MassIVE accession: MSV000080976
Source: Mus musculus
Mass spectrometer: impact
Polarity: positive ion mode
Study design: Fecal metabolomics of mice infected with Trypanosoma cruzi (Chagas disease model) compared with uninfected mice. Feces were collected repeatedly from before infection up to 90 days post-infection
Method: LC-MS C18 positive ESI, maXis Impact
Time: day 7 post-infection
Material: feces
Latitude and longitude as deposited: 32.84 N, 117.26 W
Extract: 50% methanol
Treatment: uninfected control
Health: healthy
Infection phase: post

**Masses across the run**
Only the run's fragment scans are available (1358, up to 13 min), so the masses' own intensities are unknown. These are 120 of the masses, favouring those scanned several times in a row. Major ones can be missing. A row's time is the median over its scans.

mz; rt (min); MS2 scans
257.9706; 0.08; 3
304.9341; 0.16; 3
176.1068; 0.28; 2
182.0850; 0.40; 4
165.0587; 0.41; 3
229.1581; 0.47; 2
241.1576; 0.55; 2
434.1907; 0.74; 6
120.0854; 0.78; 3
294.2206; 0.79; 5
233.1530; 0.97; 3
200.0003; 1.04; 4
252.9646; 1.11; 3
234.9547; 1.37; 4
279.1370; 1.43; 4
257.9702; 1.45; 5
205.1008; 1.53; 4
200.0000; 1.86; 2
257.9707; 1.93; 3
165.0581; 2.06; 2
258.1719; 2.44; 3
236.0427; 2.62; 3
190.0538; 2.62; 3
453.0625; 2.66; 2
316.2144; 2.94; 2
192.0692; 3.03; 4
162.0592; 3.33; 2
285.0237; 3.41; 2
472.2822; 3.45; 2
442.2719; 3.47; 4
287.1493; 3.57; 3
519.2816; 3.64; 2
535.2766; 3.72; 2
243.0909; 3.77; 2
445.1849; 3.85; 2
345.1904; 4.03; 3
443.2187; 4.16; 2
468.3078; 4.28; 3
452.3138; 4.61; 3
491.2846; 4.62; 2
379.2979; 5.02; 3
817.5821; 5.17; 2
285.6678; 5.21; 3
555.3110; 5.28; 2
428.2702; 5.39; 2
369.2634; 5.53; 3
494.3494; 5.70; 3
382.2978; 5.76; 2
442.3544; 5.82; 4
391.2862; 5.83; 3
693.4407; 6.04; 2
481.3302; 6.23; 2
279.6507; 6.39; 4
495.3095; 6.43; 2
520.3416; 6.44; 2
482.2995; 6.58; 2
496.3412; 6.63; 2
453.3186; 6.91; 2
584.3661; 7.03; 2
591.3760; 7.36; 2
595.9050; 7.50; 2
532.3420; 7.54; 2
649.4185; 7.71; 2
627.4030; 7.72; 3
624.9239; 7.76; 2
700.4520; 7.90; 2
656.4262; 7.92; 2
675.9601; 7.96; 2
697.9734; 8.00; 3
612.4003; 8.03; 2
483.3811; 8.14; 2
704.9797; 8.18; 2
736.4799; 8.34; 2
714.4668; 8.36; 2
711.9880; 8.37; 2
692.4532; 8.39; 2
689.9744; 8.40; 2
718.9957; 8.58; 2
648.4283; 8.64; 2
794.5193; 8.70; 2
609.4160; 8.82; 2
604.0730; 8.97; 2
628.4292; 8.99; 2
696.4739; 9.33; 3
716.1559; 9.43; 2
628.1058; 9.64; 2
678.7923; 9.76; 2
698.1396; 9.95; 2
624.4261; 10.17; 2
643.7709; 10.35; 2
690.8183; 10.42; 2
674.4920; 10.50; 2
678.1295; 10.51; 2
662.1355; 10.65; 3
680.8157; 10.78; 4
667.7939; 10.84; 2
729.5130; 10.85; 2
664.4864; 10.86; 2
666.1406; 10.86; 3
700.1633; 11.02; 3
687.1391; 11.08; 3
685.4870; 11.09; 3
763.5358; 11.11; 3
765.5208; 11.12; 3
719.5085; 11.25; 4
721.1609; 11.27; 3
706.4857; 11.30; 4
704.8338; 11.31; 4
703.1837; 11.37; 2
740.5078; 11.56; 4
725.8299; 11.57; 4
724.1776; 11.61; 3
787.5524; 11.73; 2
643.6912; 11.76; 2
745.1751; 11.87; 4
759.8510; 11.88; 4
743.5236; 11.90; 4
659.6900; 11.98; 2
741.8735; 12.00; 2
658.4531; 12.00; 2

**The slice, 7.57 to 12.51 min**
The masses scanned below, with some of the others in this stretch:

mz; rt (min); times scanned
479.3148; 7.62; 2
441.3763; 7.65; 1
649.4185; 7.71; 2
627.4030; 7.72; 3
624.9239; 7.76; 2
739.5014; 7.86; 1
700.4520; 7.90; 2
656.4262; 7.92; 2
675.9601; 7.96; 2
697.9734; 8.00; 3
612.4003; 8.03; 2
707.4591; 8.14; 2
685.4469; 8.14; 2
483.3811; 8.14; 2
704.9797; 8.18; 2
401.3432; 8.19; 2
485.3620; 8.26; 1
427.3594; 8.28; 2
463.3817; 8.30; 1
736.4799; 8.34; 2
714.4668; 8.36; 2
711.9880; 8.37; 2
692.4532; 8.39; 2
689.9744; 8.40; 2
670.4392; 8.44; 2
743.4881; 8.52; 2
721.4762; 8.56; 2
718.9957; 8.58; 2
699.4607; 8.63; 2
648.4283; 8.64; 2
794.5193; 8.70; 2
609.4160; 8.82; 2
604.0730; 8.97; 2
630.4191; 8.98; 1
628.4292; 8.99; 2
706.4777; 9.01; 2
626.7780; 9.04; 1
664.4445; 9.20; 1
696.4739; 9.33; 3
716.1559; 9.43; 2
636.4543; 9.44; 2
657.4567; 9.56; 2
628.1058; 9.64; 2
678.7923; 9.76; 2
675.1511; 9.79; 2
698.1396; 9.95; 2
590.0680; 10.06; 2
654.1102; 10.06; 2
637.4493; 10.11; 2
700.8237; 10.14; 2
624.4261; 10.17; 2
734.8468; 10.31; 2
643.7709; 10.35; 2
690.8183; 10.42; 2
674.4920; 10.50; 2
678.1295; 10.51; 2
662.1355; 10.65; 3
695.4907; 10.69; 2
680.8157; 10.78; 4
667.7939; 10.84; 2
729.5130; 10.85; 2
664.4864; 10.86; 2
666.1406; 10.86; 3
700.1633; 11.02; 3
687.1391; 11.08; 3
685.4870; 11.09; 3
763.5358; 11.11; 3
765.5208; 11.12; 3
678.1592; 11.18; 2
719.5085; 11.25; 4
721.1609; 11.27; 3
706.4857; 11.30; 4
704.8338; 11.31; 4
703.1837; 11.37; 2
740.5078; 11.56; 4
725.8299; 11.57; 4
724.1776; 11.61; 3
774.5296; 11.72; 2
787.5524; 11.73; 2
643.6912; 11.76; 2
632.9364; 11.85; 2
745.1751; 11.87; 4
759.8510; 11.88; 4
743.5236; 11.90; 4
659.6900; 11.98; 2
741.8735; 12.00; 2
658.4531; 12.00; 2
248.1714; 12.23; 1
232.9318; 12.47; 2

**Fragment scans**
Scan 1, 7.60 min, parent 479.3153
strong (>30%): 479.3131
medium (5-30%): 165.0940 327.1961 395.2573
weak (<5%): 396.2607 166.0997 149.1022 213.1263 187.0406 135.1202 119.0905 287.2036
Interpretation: C29H44NaO4+; most likely C29H44O4 as [M+Na]+. No structure assigned.

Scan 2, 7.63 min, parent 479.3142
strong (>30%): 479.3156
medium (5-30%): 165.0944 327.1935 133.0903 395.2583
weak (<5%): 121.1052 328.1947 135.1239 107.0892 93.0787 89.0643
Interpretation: Best ion formula, uncertain: C29H44NaO4+. A better scan would help confirm this.

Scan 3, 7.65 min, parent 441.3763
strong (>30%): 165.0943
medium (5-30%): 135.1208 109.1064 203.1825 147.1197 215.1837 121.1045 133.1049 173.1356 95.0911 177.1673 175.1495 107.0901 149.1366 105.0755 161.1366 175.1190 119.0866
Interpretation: Composition C30H49O2+; not identified further. A better scan would help confirm this. Some main peaks are unassigned, so the spectrum may be mixed.

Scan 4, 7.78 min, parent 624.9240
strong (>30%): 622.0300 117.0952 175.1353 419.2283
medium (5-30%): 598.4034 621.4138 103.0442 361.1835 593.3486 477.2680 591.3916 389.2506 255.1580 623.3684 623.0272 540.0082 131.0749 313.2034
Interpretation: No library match. No confident formula.

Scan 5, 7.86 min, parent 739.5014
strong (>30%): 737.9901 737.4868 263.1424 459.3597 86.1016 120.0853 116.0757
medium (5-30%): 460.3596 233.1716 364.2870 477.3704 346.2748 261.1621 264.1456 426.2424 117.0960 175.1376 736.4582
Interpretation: Composition C42H67N4O7+; not identified further. A better scan would help confirm this.

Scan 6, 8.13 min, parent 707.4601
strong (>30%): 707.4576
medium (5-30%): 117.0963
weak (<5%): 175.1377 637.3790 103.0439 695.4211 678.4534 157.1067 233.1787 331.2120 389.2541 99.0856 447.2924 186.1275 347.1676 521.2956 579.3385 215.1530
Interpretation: Best ion formula, uncertain: C34H68NaO13+. A better scan would help confirm this.

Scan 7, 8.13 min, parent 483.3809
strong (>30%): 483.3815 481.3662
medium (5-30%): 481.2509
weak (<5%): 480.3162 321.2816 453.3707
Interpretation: Best ion formula, uncertain: C30H52NaO3+. A better scan would help confirm this.

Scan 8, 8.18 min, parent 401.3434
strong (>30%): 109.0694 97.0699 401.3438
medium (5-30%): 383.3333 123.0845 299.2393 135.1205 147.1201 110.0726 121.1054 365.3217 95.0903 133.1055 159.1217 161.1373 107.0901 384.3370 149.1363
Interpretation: Composition C27H45O2+; not identified further. A better scan would help confirm this. Some main peaks are unassigned, so the spectrum may be mixed.

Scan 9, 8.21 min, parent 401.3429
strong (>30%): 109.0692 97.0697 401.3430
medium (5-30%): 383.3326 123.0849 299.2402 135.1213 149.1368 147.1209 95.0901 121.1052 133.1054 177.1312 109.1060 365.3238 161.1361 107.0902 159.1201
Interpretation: C27H45O2+; most likely C27H44O2 as [M+H]+. No structure assigned. Some main peaks are unassigned, so the spectrum may be mixed.

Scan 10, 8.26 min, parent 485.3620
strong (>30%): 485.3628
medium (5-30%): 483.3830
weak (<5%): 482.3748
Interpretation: Composition C29H50NaO4+; not identified further. This ion alone may not settle the call.

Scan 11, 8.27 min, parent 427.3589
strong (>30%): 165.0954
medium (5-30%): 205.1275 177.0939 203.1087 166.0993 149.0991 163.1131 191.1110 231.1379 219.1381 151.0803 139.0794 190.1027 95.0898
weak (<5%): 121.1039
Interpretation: Best ion formula, uncertain: C29H47O2+. A better scan would help confirm this. Some main peaks are unassigned, so the spectrum may be mixed.

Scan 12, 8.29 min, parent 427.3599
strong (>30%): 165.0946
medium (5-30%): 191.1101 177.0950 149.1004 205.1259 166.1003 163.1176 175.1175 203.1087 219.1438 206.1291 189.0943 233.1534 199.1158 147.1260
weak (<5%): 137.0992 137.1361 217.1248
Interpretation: Best ion formula, uncertain: C29H47O2+. A better scan would help confirm this. Some main peaks are unassigned, so the spectrum may be mixed.

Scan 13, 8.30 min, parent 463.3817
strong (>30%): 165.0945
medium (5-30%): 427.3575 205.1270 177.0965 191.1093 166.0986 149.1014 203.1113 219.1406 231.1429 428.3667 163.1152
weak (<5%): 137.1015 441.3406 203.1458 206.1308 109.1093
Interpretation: Best ion formula, uncertain: C29H51O4+. This ion alone may not settle the call. Some main peaks are unassigned, so the spectrum may be mixed.

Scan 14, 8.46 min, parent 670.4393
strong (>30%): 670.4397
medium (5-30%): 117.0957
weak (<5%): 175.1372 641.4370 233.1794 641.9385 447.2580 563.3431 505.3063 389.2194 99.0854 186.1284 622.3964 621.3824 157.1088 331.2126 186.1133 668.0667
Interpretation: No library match. No confident formula.

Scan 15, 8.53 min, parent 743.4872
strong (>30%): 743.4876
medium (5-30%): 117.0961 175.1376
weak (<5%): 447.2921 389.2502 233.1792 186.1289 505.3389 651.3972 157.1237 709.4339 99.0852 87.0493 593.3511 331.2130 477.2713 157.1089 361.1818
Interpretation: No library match. No confident formula.

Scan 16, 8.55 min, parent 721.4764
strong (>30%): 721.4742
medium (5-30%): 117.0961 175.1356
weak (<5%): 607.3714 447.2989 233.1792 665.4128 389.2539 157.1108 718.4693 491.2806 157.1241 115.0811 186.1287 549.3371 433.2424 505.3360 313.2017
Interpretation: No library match. No confident formula. Mass differences fit C4H8 to 665.4128.

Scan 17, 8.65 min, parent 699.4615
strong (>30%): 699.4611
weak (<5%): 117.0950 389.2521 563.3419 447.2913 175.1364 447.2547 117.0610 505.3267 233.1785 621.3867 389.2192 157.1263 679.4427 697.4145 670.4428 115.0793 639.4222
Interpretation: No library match. No confident formula.

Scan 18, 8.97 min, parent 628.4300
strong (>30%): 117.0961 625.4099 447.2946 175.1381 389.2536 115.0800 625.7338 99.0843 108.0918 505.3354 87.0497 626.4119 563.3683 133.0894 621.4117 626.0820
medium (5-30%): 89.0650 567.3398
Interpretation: Reads as siloxane background ion. A better scan would help confirm this. (p = 0.93)

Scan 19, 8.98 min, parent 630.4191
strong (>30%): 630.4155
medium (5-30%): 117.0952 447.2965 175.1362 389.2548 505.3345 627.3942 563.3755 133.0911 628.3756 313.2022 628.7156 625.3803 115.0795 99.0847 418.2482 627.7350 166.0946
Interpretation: Reads as siloxane background ion. A better scan would help confirm this. (p = 0.93)

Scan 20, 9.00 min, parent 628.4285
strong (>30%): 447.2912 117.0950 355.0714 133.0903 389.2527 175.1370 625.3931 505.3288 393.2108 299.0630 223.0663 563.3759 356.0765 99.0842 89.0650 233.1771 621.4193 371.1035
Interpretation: Reads as siloxane background ion. A better scan would help confirm this. (p = 0.93)

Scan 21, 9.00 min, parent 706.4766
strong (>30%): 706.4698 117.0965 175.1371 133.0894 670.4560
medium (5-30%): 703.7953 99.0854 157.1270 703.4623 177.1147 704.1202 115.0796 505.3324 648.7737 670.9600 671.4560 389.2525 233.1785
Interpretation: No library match. No confident formula. Mass differences fit 2 H2O to 670.4560.

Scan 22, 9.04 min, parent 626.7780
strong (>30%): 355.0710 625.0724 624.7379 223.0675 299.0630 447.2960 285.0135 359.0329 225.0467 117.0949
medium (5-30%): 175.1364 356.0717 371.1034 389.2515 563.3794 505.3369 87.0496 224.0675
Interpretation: Reads as siloxane background ion. (p = 0.95)

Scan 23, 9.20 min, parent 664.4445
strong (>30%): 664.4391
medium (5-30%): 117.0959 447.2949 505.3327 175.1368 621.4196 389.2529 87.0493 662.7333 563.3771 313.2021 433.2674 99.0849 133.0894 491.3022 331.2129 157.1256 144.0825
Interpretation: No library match. No confident formula.

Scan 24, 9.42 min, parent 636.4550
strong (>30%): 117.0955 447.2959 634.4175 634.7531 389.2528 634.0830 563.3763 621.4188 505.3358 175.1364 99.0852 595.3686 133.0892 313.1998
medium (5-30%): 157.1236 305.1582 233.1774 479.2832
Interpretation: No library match. No confident formula.

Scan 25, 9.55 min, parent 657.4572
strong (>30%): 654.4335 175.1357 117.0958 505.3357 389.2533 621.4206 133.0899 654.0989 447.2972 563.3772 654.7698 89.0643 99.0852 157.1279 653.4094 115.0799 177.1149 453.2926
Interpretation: Best ion formula, uncertain: C34H66NaO10+. This spectrum alone may not be enough to confirm it. Some main peaks are unassigned, so the spectrum may be mixed.

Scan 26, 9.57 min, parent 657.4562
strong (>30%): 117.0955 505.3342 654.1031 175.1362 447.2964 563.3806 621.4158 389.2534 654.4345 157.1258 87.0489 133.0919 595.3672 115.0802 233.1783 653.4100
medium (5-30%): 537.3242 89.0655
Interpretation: Best ion formula, uncertain: C34H66NaO10+. This spectrum alone may not be enough to confirm it. Some main peaks are unassigned, so the spectrum may be mixed.

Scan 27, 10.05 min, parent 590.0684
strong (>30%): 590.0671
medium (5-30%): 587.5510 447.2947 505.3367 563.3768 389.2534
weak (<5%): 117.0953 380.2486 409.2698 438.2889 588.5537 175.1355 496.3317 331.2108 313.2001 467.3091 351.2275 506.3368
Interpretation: Reads as inorganic or metal-containing ion. A better scan would help confirm this. (p = 0.78)

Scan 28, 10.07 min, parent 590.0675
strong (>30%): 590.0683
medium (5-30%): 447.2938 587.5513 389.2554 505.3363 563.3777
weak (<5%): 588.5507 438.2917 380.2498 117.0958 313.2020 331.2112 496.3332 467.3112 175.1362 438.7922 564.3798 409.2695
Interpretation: Reads as inorganic or metal-containing ion. A better scan would help confirm this. (p = 0.78)

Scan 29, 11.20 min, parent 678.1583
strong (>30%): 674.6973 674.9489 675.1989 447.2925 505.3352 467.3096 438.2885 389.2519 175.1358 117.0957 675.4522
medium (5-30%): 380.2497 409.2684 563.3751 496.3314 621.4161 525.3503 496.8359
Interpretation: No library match. No confident formula.

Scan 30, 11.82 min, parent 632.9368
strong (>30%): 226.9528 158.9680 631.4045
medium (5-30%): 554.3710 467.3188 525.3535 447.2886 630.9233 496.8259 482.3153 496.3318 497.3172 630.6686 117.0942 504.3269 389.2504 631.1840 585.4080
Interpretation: Reads as inorganic or metal-containing ion. A better scan would help confirm this. (p = 0.75)

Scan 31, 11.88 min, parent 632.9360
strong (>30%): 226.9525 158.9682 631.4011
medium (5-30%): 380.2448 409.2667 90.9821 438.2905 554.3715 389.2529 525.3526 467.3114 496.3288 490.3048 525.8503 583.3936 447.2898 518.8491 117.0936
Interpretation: Reads as inorganic or metal-containing ion. A better scan would help confirm this. (p = 0.78)

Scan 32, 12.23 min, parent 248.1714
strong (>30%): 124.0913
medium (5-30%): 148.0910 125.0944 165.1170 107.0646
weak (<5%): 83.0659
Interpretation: Best ion formula, uncertain: C12H19N6+. The selected precursor is its M+1 isotope peak.

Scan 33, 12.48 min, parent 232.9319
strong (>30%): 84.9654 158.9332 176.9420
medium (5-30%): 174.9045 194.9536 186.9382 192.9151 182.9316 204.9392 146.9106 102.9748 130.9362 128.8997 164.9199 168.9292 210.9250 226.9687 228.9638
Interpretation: Reads as inorganic or metal-containing ion. (p = 0.80)

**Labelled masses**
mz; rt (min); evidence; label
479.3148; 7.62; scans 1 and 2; probably C29H44O4 [M+Na]+
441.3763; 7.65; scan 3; probably C30H49O2+ (the spectrum may be mixed)
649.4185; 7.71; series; likely an ethoxylated polymer, in a series 44.026 Da apart in neutral mass
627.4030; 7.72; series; likely an ethoxylated polymer, in a series 44.026 Da apart in neutral mass
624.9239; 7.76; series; likely an ethoxylated polymer, in a series 44.026 Da apart in neutral mass
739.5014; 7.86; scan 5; probably C42H67N4O7+
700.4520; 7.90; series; likely an ethoxylated polymer, in a series 44.026 Da apart in neutral mass
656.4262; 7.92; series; likely an ethoxylated polymer, in a series 44.026 Da apart in neutral mass
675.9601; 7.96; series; likely an ethoxylated polymer, in a series 44.026 Da apart in neutral mass
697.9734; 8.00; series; likely an ethoxylated polymer, in a series 44.026 Da apart in neutral mass
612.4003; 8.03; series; likely an ethoxylated polymer, in a series 44.026 Da apart in neutral mass
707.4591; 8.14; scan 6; tentatively C34H68NaO13+
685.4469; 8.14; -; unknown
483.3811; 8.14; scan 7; tentatively C30H52NaO3+
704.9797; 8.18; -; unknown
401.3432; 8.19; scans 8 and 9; probably C27H44O2 [M+H]+ (the spectrum may be mixed)
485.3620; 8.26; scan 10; probably C29H50NaO4+
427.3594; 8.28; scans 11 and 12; tentatively C29H47O2+ (the spectrum may be mixed)
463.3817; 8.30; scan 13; tentatively C29H51O4+ (the spectrum may be mixed)
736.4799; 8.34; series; likely an ethoxylated polymer, in a series 44.026 Da apart in neutral mass
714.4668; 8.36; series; likely an ethoxylated polymer, in a series 44.026 Da apart in neutral mass
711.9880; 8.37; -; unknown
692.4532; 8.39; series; likely an ethoxylated polymer, in a series 44.026 Da apart in neutral mass
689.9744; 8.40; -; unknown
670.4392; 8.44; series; likely an ethoxylated polymer, in a series 44.026 Da apart in neutral mass
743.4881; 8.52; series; likely an ethoxylated polymer, in a series 44.026 Da apart in neutral mass
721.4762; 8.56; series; likely an ethoxylated polymer, in a series 44.026 Da apart in neutral mass
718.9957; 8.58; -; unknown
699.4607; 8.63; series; likely an ethoxylated polymer, in a series 44.026 Da apart in neutral mass
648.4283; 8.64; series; likely an ethoxylated polymer, in a series 44.026 Da apart in neutral mass
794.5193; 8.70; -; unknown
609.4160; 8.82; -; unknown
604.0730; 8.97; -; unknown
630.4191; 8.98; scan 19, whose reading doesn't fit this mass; unknown
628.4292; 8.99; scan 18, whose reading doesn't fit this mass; unknown
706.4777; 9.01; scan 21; unknown
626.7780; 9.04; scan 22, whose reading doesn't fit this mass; unknown
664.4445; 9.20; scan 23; unknown
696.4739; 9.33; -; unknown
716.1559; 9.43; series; likely an ethoxylated polymer, in a series 44.026 Da apart in neutral mass
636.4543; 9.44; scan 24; unknown
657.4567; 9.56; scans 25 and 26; tentatively C34H66NaO10+ (the spectrum may be mixed), in a PEG-type series, so probably a contaminant
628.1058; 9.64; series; likely an ethoxylated polymer, in a series 44.026 Da apart in neutral mass
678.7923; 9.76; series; likely an ethoxylated polymer, in a series 44.026 Da apart in neutral mass
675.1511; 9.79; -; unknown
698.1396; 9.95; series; likely an ethoxylated polymer, in a series 44.026 Da apart in neutral mass
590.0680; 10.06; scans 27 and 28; probably an inorganic or metal-containing ion
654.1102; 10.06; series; likely an ethoxylated polymer, in a series 44.026 Da apart in neutral mass
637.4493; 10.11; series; likely an ethoxylated polymer, in a series 44.026 Da apart in neutral mass
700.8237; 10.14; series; likely an ethoxylated polymer, in a series 44.026 Da apart in neutral mass
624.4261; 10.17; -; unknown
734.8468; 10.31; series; likely an ethoxylated polymer, in a series 44.026 Da apart in neutral mass
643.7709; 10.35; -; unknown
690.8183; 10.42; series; likely an ethoxylated polymer, in a series 44.026 Da apart in neutral mass
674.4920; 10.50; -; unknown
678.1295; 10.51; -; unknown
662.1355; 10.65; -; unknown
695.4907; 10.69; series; likely an ethoxylated polymer, in a series 44.026 Da apart in neutral mass
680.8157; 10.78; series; likely an ethoxylated polymer, in a series 44.026 Da apart in neutral mass
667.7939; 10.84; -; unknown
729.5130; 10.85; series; likely an ethoxylated polymer, in a series 44.026 Da apart in neutral mass
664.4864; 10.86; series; likely an ethoxylated polymer, in a series 44.026 Da apart in neutral mass
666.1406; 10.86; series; likely an ethoxylated polymer, in a series 44.026 Da apart in neutral mass
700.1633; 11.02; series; likely an ethoxylated polymer, in a series 44.026 Da apart in neutral mass
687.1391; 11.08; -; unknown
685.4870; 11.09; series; likely an ethoxylated polymer, in a series 44.026 Da apart in neutral mass
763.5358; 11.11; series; likely an ethoxylated polymer, in a series 44.026 Da apart in neutral mass
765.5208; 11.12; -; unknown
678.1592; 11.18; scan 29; unknown
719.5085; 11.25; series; likely an ethoxylated polymer, in a series 44.026 Da apart in neutral mass
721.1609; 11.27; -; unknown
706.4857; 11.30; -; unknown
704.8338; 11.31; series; likely an ethoxylated polymer, in a series 44.026 Da apart in neutral mass
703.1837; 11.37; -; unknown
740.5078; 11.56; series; likely an ethoxylated polymer, in a series 44.026 Da apart in neutral mass
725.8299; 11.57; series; likely an ethoxylated polymer, in a series 44.026 Da apart in neutral mass
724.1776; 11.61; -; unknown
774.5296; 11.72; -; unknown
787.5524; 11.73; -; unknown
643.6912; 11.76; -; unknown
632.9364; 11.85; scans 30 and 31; probably an inorganic or metal-containing ion
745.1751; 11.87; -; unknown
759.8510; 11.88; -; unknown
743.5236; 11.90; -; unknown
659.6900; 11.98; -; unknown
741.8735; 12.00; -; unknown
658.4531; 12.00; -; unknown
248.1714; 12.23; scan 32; perhaps an isotope peak of C12H19N6+
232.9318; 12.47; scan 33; probably an inorganic or metal-containing ion